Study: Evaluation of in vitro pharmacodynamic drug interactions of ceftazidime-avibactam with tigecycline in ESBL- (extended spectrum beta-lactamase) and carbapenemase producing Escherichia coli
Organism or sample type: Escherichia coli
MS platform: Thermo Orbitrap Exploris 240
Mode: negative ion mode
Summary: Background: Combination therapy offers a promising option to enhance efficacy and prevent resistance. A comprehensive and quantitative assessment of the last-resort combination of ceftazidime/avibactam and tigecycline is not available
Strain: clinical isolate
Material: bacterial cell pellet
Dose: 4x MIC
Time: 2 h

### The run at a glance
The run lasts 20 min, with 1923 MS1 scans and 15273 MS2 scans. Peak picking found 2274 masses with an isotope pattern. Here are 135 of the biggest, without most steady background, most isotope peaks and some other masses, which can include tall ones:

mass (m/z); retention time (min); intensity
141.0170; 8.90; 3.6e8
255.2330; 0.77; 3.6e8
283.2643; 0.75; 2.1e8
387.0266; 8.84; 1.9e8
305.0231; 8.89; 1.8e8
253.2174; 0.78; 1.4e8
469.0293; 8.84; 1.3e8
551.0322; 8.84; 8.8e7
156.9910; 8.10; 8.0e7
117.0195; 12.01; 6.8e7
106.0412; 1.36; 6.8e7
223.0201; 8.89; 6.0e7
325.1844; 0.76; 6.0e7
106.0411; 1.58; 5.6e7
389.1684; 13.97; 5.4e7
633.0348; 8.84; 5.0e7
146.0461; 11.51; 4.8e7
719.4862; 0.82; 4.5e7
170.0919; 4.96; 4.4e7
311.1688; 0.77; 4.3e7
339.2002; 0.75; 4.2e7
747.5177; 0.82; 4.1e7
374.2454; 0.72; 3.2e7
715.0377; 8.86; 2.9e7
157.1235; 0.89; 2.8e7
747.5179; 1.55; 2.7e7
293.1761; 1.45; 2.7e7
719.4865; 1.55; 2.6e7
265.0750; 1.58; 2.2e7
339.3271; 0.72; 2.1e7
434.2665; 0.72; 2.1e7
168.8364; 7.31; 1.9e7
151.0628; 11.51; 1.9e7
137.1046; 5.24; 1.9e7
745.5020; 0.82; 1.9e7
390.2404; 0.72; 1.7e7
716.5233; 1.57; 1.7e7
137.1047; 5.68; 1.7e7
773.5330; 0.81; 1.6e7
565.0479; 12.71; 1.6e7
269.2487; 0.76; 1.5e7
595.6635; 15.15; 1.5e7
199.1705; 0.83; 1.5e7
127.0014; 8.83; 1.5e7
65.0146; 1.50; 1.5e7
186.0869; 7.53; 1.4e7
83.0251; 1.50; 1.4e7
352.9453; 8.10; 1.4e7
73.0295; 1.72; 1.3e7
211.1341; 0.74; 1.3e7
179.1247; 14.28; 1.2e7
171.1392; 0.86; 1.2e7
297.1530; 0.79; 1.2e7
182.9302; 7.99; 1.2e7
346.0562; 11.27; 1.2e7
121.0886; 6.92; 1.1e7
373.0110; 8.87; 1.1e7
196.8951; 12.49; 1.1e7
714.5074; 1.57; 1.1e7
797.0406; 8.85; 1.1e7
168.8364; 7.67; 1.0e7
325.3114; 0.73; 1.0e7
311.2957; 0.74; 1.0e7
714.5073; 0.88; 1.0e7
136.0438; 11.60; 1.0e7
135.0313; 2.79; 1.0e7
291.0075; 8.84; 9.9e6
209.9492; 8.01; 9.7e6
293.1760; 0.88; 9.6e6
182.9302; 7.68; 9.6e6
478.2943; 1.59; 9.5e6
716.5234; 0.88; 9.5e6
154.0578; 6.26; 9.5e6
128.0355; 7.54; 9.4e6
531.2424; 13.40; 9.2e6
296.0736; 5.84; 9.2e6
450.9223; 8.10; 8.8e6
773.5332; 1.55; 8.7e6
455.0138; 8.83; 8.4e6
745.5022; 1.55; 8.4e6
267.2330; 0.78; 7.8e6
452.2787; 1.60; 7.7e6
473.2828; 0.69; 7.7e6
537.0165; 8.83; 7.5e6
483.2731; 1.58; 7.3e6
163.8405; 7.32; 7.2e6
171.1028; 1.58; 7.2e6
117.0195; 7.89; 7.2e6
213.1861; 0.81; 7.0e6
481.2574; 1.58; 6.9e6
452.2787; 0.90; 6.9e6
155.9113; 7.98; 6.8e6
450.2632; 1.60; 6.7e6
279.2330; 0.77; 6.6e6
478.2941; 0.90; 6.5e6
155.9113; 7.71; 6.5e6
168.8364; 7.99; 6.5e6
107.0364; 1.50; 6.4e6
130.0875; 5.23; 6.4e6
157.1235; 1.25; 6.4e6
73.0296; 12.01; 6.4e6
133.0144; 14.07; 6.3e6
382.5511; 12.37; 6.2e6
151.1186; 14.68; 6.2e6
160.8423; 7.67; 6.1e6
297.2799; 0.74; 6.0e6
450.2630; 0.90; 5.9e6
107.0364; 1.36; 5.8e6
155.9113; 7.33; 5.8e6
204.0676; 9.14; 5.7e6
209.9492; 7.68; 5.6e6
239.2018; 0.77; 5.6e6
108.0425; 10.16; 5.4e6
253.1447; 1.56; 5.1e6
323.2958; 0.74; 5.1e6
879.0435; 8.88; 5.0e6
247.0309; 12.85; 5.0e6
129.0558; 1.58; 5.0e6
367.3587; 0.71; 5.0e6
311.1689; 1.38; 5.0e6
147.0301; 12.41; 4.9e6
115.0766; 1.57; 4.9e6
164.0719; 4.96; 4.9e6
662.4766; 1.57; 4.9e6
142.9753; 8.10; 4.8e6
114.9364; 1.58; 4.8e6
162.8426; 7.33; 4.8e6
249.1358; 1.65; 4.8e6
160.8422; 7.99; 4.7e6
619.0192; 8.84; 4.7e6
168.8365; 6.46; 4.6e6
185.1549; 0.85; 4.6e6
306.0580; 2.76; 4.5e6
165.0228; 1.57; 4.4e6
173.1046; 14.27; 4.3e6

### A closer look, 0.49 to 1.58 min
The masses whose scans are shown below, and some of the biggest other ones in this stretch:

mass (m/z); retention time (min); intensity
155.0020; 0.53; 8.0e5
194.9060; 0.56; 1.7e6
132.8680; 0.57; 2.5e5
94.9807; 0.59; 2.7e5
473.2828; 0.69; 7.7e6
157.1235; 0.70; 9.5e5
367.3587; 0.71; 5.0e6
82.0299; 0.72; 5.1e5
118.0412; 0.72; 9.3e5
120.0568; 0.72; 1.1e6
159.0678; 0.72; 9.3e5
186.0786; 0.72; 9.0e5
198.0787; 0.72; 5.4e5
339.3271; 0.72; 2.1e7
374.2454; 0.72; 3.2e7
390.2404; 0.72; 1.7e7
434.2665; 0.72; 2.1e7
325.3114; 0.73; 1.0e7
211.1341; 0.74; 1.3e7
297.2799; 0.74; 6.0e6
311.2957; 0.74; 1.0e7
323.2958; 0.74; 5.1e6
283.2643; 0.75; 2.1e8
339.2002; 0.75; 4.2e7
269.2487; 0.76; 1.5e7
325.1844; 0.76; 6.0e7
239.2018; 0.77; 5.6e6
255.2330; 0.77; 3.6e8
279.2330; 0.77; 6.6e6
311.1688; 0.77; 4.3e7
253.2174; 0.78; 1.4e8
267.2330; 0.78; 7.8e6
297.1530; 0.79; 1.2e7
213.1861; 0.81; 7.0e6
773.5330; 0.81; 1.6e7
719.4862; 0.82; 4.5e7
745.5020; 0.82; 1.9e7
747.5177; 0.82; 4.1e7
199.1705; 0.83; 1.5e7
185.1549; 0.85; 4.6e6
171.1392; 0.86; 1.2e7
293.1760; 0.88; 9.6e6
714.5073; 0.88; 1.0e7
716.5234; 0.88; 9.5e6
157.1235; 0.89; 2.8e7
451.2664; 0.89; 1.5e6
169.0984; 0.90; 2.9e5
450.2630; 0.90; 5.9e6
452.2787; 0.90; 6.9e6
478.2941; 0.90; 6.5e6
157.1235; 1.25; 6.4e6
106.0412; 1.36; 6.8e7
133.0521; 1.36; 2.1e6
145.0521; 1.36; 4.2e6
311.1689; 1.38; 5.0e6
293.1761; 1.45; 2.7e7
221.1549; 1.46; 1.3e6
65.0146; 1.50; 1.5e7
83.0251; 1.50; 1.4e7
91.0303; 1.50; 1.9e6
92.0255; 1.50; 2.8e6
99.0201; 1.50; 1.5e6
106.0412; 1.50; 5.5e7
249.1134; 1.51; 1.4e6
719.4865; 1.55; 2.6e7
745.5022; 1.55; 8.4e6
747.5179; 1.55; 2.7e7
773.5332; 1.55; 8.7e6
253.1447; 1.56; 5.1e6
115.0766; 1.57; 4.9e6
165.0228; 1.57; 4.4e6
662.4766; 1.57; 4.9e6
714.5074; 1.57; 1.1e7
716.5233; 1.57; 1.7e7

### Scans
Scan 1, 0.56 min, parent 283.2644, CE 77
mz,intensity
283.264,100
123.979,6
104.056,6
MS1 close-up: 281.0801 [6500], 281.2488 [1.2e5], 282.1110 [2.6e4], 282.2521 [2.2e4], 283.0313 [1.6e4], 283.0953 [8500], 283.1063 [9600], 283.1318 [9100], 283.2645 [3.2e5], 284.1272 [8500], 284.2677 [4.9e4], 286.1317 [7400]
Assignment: The ion is C18H35O2-. This scan alone may not settle the call.

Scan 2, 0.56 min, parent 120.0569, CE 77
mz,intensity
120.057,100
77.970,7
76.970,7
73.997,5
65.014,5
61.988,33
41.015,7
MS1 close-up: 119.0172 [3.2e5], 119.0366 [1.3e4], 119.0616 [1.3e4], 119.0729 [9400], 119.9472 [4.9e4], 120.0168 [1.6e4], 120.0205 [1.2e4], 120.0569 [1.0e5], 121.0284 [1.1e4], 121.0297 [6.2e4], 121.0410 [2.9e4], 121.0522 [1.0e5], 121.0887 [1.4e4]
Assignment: The ion is C6H6N3-. This scan alone may not settle the call.

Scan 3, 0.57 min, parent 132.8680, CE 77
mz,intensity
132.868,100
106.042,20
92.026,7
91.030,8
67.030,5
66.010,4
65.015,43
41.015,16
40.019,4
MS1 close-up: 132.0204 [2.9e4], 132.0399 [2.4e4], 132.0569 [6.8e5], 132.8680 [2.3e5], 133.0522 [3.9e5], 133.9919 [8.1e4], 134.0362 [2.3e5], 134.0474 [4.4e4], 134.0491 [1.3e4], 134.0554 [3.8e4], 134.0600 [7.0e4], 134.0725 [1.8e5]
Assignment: Not annotated. The spectrum may be mixed.

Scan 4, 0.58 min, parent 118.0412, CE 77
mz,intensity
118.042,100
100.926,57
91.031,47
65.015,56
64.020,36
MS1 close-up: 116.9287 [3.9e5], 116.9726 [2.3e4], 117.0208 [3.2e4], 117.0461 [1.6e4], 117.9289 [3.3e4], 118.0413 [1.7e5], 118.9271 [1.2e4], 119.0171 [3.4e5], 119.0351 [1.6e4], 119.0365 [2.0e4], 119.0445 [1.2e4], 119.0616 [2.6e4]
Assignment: C6H4N3-; most likely C6H5N3 as [M-H]-. No structure assigned.
Fragment ions:
64.020 C4H2N- (loss of C2H2N2)
65.015 C3HN2- (loss of C3H3N)
91.031 C5H3N2- (loss of HCN)
118.042 C6H4N3- precursor
Structure candidates for C6H5N3 [M-H]-, most likely first:
0.10 1H-imidazo[4,5-b]pyridine, c1cnc2nc[nH]c2c1
0.90 not listed

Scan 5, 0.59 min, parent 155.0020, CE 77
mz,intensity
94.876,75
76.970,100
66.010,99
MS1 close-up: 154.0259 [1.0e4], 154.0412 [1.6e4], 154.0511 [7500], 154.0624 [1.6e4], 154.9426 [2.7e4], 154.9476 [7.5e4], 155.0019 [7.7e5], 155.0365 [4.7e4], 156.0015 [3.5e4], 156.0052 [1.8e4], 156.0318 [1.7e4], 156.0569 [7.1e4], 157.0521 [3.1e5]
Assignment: Best ion formula, uncertain: C3H7O5S-.

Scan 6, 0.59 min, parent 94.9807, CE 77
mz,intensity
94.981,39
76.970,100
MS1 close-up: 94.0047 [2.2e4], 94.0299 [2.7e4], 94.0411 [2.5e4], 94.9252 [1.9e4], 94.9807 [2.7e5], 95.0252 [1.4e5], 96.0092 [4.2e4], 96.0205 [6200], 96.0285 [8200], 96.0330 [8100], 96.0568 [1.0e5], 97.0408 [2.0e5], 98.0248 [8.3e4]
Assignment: CH3O3S-; most likely CH4O3S as [M-H]-. No structure assigned. This scan alone may not settle the call.
Fragment ions:
76.970 CHO2S- (loss of H2O)
94.981 CH3O3S- precursor
Structure candidates for CH4O3S [M-H]-, most likely first:
0.29 Methanesulfonic acid, CS(=O)(=O)O
0.05 C=S(=O)(O)O
0.03 hydroxymethanesulfinic acid, O=S(O)CO
0.63 not listed

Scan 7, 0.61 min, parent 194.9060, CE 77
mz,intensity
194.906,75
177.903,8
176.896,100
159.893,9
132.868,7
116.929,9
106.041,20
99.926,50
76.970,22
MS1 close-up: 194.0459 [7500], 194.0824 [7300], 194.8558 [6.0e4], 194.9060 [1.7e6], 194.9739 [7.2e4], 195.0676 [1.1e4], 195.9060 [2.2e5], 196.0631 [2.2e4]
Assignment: Likely inorganic or metal-containing ion.

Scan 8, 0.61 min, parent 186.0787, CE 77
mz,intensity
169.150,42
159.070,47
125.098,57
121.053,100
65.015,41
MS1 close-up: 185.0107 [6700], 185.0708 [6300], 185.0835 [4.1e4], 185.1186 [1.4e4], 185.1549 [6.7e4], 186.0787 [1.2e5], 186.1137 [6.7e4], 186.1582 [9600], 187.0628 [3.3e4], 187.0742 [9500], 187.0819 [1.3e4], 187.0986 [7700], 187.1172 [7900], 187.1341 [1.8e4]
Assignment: The ion is C9H8N5-. This scan alone may not settle the call. Much of the strong signal is not assigned to this ion.

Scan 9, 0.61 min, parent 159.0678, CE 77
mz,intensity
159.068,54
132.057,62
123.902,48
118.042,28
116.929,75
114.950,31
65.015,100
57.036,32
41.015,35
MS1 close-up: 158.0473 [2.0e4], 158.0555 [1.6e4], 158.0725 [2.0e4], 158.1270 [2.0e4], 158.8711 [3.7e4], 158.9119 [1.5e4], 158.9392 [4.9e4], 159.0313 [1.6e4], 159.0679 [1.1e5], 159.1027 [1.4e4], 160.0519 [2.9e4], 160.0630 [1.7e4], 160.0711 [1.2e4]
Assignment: The ion is C8H7N4-. This scan alone may not settle the call. The spectrum may be mixed.
Fragment ions:
65.015 C3HN2- (loss of C5H6N2)
118.042 C6H4N3- (loss of C2H3N)
132.057 C7H6N3- (loss of HCN)
159.068 C8H7N4- precursor

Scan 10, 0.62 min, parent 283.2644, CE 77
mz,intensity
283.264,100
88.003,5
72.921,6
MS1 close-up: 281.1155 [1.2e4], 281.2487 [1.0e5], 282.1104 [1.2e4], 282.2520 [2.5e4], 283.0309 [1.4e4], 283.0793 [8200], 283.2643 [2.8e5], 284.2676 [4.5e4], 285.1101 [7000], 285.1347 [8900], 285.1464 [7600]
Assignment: The ion is C18H35O2-. This scan alone may not settle the call.

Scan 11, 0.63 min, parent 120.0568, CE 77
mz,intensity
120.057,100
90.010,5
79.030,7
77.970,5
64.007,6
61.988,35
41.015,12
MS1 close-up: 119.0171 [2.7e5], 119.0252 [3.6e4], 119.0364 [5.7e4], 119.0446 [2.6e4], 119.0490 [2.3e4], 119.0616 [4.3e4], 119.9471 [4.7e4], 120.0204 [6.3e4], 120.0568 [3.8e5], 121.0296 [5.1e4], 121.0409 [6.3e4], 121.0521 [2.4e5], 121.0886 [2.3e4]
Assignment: The ion is C6H6N3-.

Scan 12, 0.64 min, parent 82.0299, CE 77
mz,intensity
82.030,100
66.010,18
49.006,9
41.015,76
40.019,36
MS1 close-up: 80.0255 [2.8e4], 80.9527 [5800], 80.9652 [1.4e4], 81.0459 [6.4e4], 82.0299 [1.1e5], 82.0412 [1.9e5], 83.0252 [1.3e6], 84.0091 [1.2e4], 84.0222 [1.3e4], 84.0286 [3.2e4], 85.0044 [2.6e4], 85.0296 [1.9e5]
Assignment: The ion is C4H4NO-. May be an in-source fragment. The spectrum may be mixed.

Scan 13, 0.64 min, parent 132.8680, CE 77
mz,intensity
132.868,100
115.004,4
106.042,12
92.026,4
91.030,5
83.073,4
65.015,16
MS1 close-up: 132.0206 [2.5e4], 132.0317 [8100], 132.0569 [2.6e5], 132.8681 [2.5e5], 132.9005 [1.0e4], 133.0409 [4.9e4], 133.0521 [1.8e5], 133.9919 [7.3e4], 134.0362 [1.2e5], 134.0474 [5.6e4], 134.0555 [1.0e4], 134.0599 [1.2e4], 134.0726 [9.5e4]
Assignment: Unknown. The spectrum may be mixed.

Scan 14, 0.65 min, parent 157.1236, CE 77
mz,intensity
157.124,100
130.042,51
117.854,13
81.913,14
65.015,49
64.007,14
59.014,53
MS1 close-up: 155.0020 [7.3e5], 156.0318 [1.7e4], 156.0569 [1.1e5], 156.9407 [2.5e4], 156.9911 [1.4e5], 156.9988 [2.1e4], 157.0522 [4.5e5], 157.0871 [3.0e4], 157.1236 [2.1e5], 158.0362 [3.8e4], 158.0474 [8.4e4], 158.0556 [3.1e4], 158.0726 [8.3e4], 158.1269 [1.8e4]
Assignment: C9H17O2-; most likely C9H18O2 as [M-H]-. No structure assigned. The spectrum may be mixed.

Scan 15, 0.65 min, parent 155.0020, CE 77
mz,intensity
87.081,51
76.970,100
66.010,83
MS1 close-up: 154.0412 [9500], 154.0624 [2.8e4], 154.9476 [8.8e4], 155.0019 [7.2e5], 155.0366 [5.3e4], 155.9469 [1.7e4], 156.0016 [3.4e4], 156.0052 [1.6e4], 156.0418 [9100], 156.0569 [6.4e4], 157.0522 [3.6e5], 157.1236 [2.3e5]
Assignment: Best ion formula, uncertain: C3H7O5S-.

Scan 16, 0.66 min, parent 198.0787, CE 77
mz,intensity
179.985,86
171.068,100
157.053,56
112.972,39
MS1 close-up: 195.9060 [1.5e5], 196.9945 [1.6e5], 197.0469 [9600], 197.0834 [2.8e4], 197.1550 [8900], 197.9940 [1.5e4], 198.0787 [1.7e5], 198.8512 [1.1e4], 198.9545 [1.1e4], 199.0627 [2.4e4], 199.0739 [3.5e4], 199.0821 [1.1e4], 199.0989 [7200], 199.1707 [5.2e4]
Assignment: C10H8N5-; most likely C10H9N5 as [M-H]-. No structure assigned. This scan alone may not settle the call.
Fragment ions:
157.053 C8H5N4- (loss of C2H3N)
171.068 C9H7N4- (loss of HCN)
Structure candidates for C10H9N5 [M-H]-, most likely first:
0.07 C1=CN(c2ncnc3[nH]ccc23)C=CN1 (in silico)
0.03 N-(1H-imidazol-2-yl)-3H-benzimidazol-5-amine, c1c[nH]c(Nc2ccc3nc[nH]c3c2)n1
0.90 not listed

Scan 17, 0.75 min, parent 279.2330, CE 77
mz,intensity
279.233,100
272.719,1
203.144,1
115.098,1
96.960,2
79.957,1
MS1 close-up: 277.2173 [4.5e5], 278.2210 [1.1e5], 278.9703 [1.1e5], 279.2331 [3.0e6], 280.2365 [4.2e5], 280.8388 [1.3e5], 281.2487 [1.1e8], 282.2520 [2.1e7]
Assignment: Best ion formula, uncertain: C18H31O2-.

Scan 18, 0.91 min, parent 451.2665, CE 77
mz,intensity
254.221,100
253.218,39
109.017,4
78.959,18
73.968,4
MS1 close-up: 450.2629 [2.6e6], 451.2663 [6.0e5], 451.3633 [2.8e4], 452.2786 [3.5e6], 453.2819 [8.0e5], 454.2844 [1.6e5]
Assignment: The ion is C21H41NO7P-. What was isolated is the M+1 isotope of that ion.

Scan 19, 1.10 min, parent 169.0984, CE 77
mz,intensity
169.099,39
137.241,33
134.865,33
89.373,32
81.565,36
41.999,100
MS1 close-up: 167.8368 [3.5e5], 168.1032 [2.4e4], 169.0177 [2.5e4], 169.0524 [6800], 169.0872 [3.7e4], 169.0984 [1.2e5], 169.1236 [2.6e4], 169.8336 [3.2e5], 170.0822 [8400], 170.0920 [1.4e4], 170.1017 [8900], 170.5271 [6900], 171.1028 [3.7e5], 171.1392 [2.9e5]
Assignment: Best ion formula, uncertain: C8H13N2O2-. This scan alone may not settle the call.

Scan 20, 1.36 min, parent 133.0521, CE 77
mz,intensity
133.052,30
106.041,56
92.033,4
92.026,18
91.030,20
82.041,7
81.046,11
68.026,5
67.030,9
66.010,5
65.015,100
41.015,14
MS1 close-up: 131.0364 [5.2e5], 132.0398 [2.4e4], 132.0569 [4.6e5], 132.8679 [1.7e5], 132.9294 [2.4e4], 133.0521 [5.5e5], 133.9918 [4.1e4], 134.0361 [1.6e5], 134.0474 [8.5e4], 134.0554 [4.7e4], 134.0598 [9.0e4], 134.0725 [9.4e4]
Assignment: The ion is C6H5N4-.
Fragment ions:
65.015 C3HN2- (loss of C3H4N2)
67.030 C3H3N2- (loss of C3H2N2)
91.030 C5H3N2- (loss of CH2N2)
92.026 C4H2N3- (loss of C2H3N)
106.041 C5H4N3- (loss of HCN)
133.052 C6H5N4- precursor

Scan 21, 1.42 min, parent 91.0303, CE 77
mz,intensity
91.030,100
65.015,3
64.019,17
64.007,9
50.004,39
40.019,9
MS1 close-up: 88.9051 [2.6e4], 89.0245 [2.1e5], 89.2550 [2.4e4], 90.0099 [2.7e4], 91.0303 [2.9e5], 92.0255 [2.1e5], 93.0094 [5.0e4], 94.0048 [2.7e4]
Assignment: The ion is C5H3N2-.
Fragment ions:
50.004 C3N- (loss of C2H3N)
64.007 C3N2-•
64.019 C4H2N- (loss of HCN)
65.015 C3HN2- (loss of C2H2)
91.030 C5H3N2- precursor

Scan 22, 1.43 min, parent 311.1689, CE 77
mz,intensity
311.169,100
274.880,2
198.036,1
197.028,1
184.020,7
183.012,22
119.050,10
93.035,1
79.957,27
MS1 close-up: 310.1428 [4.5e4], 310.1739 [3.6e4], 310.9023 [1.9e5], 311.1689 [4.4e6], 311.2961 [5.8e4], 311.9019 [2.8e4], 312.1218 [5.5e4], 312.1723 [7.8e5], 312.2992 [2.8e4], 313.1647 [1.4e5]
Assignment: C17H27O3S-; most likely C17H28O3S as [M-H]-. No structure assigned.
Fragment ions:
93.035 C6H5O-
119.050 C8H7O-
183.012 C8H7O3S-
184.020 C8H8O3S-•
197.028 C9H9O3S-
311.169 C17H27O3S- precursor
Structure candidates for C17H28O3S [M-H]-, most likely first:
0.14 4-undecan-3-ylbenzenesulfonic acid, CCCCCCCCC(CC)c1ccc(S(=O)(=O)O)cc1
0.08 4-undecan-2-ylbenzenesulfonic acid, CCCCCCCCCC(C)c1ccc(S(=O)(=O)O)cc1
0.78 not listed

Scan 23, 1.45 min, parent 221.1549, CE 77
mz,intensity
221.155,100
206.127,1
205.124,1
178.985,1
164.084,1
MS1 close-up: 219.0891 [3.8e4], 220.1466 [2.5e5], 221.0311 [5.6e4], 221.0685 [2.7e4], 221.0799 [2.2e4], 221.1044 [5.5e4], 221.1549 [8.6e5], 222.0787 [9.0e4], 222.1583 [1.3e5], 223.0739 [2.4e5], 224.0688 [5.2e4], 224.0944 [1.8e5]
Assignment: The ion is C14H21O2-. May be an in-source fragment.
Fragment ions:
164.084 C10H12O2-•
205.124 C13H17O2- (loss of CH4)
221.155 C14H21O2- precursor

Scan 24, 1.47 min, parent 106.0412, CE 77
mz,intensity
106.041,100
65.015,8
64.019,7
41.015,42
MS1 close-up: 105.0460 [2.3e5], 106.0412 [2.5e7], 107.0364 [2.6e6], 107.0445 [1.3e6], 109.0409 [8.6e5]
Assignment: C5H4N3-; most likely C5H5N3 as [M-H]-. No structure assigned.
Fragment ions:
64.019 C4H2N- (loss of CH2N2)
65.015 C3HN2- (loss of C2H3N)
106.041 C5H4N3- precursor
Structure candidates for C5H5N3 [M-H]-, most likely first:
0.11 5-ethynyl-1H-imidazol-2-amine, C#Cc1cnc(N)[nH]1
0.04 CC(CC#N)=NC#N (in silico)
0.85 not listed

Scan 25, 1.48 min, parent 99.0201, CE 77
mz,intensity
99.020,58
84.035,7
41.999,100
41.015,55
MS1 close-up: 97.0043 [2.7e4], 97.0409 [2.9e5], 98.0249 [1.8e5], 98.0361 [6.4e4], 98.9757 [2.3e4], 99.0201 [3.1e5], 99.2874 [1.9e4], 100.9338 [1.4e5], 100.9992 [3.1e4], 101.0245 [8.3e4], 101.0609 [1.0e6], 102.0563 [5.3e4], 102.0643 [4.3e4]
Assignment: The ion is C3H3N2O2-.
Fragment ions:
41.999 CNO- (loss of C2H3NO)
99.020 C3H3N2O2- precursor
Structure candidates for C3H4N2O2 [M-H]-, most likely first:
0.41 Hydantoin, O=C1CNC(=O)N1
0.03 3-methyldiazirine-3-carboxylic acid, CC1(C(=O)O)N=N1
0.56 not listed

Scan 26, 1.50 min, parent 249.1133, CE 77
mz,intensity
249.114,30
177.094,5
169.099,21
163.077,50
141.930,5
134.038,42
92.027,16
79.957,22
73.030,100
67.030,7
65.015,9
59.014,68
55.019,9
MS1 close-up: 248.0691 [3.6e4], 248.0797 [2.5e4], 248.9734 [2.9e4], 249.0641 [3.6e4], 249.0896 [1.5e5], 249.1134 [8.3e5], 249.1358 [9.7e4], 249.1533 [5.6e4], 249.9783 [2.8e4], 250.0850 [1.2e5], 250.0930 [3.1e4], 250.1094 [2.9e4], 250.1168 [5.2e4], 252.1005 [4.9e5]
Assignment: C14H17O4-; most likely C14H18O4 as [M-H]-. No structure assigned.
Fragment ions:
55.019 C3H3O-
59.014 C2H3O2-
73.030 C3H5O2-
92.027 C6H4O-•
134.038 C8H6O2-•
163.077 C10H11O2- (loss of C4H6O2)
249.114 C14H17O4- precursor
Structure candidates for C14H18O4 [M-H]-, most likely first:
0.13 CCOc1ccc(C(=O)CCC(C)C(=O)O)cc1 (in silico)
0.87 not listed

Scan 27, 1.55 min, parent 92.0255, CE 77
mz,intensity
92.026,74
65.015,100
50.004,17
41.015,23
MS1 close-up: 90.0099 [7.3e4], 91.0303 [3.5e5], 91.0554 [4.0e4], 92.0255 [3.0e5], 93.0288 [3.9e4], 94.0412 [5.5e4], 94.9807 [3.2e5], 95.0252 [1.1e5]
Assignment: C4H2N3-; most likely C4H3N3 as [M-H]-. No structure assigned.
Fragment ions:
50.004 C3N- (loss of CH2N2)
65.015 C3HN2- (loss of HCN)
92.026 C4H2N3- precursor

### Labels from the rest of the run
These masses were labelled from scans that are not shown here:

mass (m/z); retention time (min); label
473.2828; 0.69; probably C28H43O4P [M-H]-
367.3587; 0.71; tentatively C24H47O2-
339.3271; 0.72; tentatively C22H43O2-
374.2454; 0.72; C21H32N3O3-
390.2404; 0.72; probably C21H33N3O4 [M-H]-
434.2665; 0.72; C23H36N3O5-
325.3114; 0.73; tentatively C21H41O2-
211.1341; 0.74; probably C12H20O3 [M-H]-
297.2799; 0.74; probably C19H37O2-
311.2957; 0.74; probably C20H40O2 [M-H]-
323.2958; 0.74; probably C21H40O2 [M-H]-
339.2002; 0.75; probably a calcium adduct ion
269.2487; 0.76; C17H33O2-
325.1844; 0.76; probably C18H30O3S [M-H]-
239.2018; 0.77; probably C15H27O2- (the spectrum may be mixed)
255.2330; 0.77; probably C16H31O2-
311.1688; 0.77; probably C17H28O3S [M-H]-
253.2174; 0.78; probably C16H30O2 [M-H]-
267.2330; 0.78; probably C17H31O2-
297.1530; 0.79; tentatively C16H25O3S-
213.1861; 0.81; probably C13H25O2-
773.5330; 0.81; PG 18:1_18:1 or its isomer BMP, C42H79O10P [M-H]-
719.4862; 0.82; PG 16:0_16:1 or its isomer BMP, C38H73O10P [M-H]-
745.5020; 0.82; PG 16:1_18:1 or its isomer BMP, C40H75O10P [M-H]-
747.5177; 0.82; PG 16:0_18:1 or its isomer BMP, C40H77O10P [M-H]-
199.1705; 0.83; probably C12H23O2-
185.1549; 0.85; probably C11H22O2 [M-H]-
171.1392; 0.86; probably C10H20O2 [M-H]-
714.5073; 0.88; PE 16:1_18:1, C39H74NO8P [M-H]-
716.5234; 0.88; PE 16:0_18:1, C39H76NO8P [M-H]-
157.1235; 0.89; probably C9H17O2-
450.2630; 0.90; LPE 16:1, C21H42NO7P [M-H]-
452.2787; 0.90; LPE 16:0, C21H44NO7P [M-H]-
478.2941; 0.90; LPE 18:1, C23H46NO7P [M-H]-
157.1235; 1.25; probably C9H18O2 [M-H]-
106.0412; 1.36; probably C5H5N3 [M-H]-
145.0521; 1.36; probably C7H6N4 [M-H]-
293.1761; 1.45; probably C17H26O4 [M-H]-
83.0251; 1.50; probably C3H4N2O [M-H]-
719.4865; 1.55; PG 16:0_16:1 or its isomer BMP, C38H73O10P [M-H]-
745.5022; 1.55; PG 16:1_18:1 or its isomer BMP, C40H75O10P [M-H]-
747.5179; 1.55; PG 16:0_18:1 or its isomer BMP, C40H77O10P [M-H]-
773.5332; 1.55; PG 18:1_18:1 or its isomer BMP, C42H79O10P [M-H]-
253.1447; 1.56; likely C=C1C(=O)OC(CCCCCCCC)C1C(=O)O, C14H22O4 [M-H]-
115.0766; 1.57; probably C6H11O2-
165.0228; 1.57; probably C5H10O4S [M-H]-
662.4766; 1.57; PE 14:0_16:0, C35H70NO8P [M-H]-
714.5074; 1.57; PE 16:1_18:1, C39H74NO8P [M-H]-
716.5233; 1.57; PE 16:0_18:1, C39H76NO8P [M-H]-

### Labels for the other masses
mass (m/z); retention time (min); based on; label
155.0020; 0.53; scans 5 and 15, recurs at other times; tentatively C3H7O5S- (perhaps background, or a peak's tail)
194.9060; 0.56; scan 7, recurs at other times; probably an inorganic or metal-containing ion (perhaps background, or a peak's tail)
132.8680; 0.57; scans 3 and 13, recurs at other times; unlabelled (perhaps background, or a peak's tail)
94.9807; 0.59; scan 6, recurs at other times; probably CH4O3S [M-H]- (perhaps background, or a peak's tail)
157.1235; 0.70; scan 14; probably C9H18O2 [M-H]- (the spectrum may be mixed)
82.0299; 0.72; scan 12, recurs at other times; probably C4H4NO- (the spectrum may be mixed) (perhaps background, or a peak's tail)
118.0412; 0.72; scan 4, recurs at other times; probably C6H5N3 [M-H]- (perhaps background, or a peak's tail)
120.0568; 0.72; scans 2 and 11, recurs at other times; probably C6H6N3- (perhaps background, or a peak's tail)
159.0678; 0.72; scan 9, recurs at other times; probably C8H7N4- (the spectrum may be mixed) (perhaps background, or a peak's tail)
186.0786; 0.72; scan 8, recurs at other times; probably C9H8N5- (the spectrum may be mixed) (perhaps background, or a peak's tail)
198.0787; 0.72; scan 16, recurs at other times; probably C10H9N5 [M-H]- (perhaps background, or a peak's tail)
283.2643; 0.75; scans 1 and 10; probably C18H35O2-
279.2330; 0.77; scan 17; tentatively C18H31O2-
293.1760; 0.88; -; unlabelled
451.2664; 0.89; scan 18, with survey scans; probably an isotope peak of 450.2630
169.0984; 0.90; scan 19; tentatively C8H13N2O2-
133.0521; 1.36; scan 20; C6H5N4-
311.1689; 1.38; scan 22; probably C17H28O3S [M-H]-
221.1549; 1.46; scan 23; C14H21O2-
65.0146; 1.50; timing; probably an in-source fragment of the molecule that gives 106.0412 (C5H5N3)
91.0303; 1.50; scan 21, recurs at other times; C5H3N2- (perhaps background, or a peak's tail)
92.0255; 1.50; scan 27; probably C4H3N3 [M-H]-
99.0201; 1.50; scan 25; C3H3N2O2-
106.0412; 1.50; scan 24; probably C5H5N3 [M-H]-
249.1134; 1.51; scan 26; probably C14H18O4 [M-H]-

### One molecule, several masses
- At 1.50 min, 2 masses probably come from one molecule, C5H5N3: 106.0412 [M-H]- and 65.0146 fragment.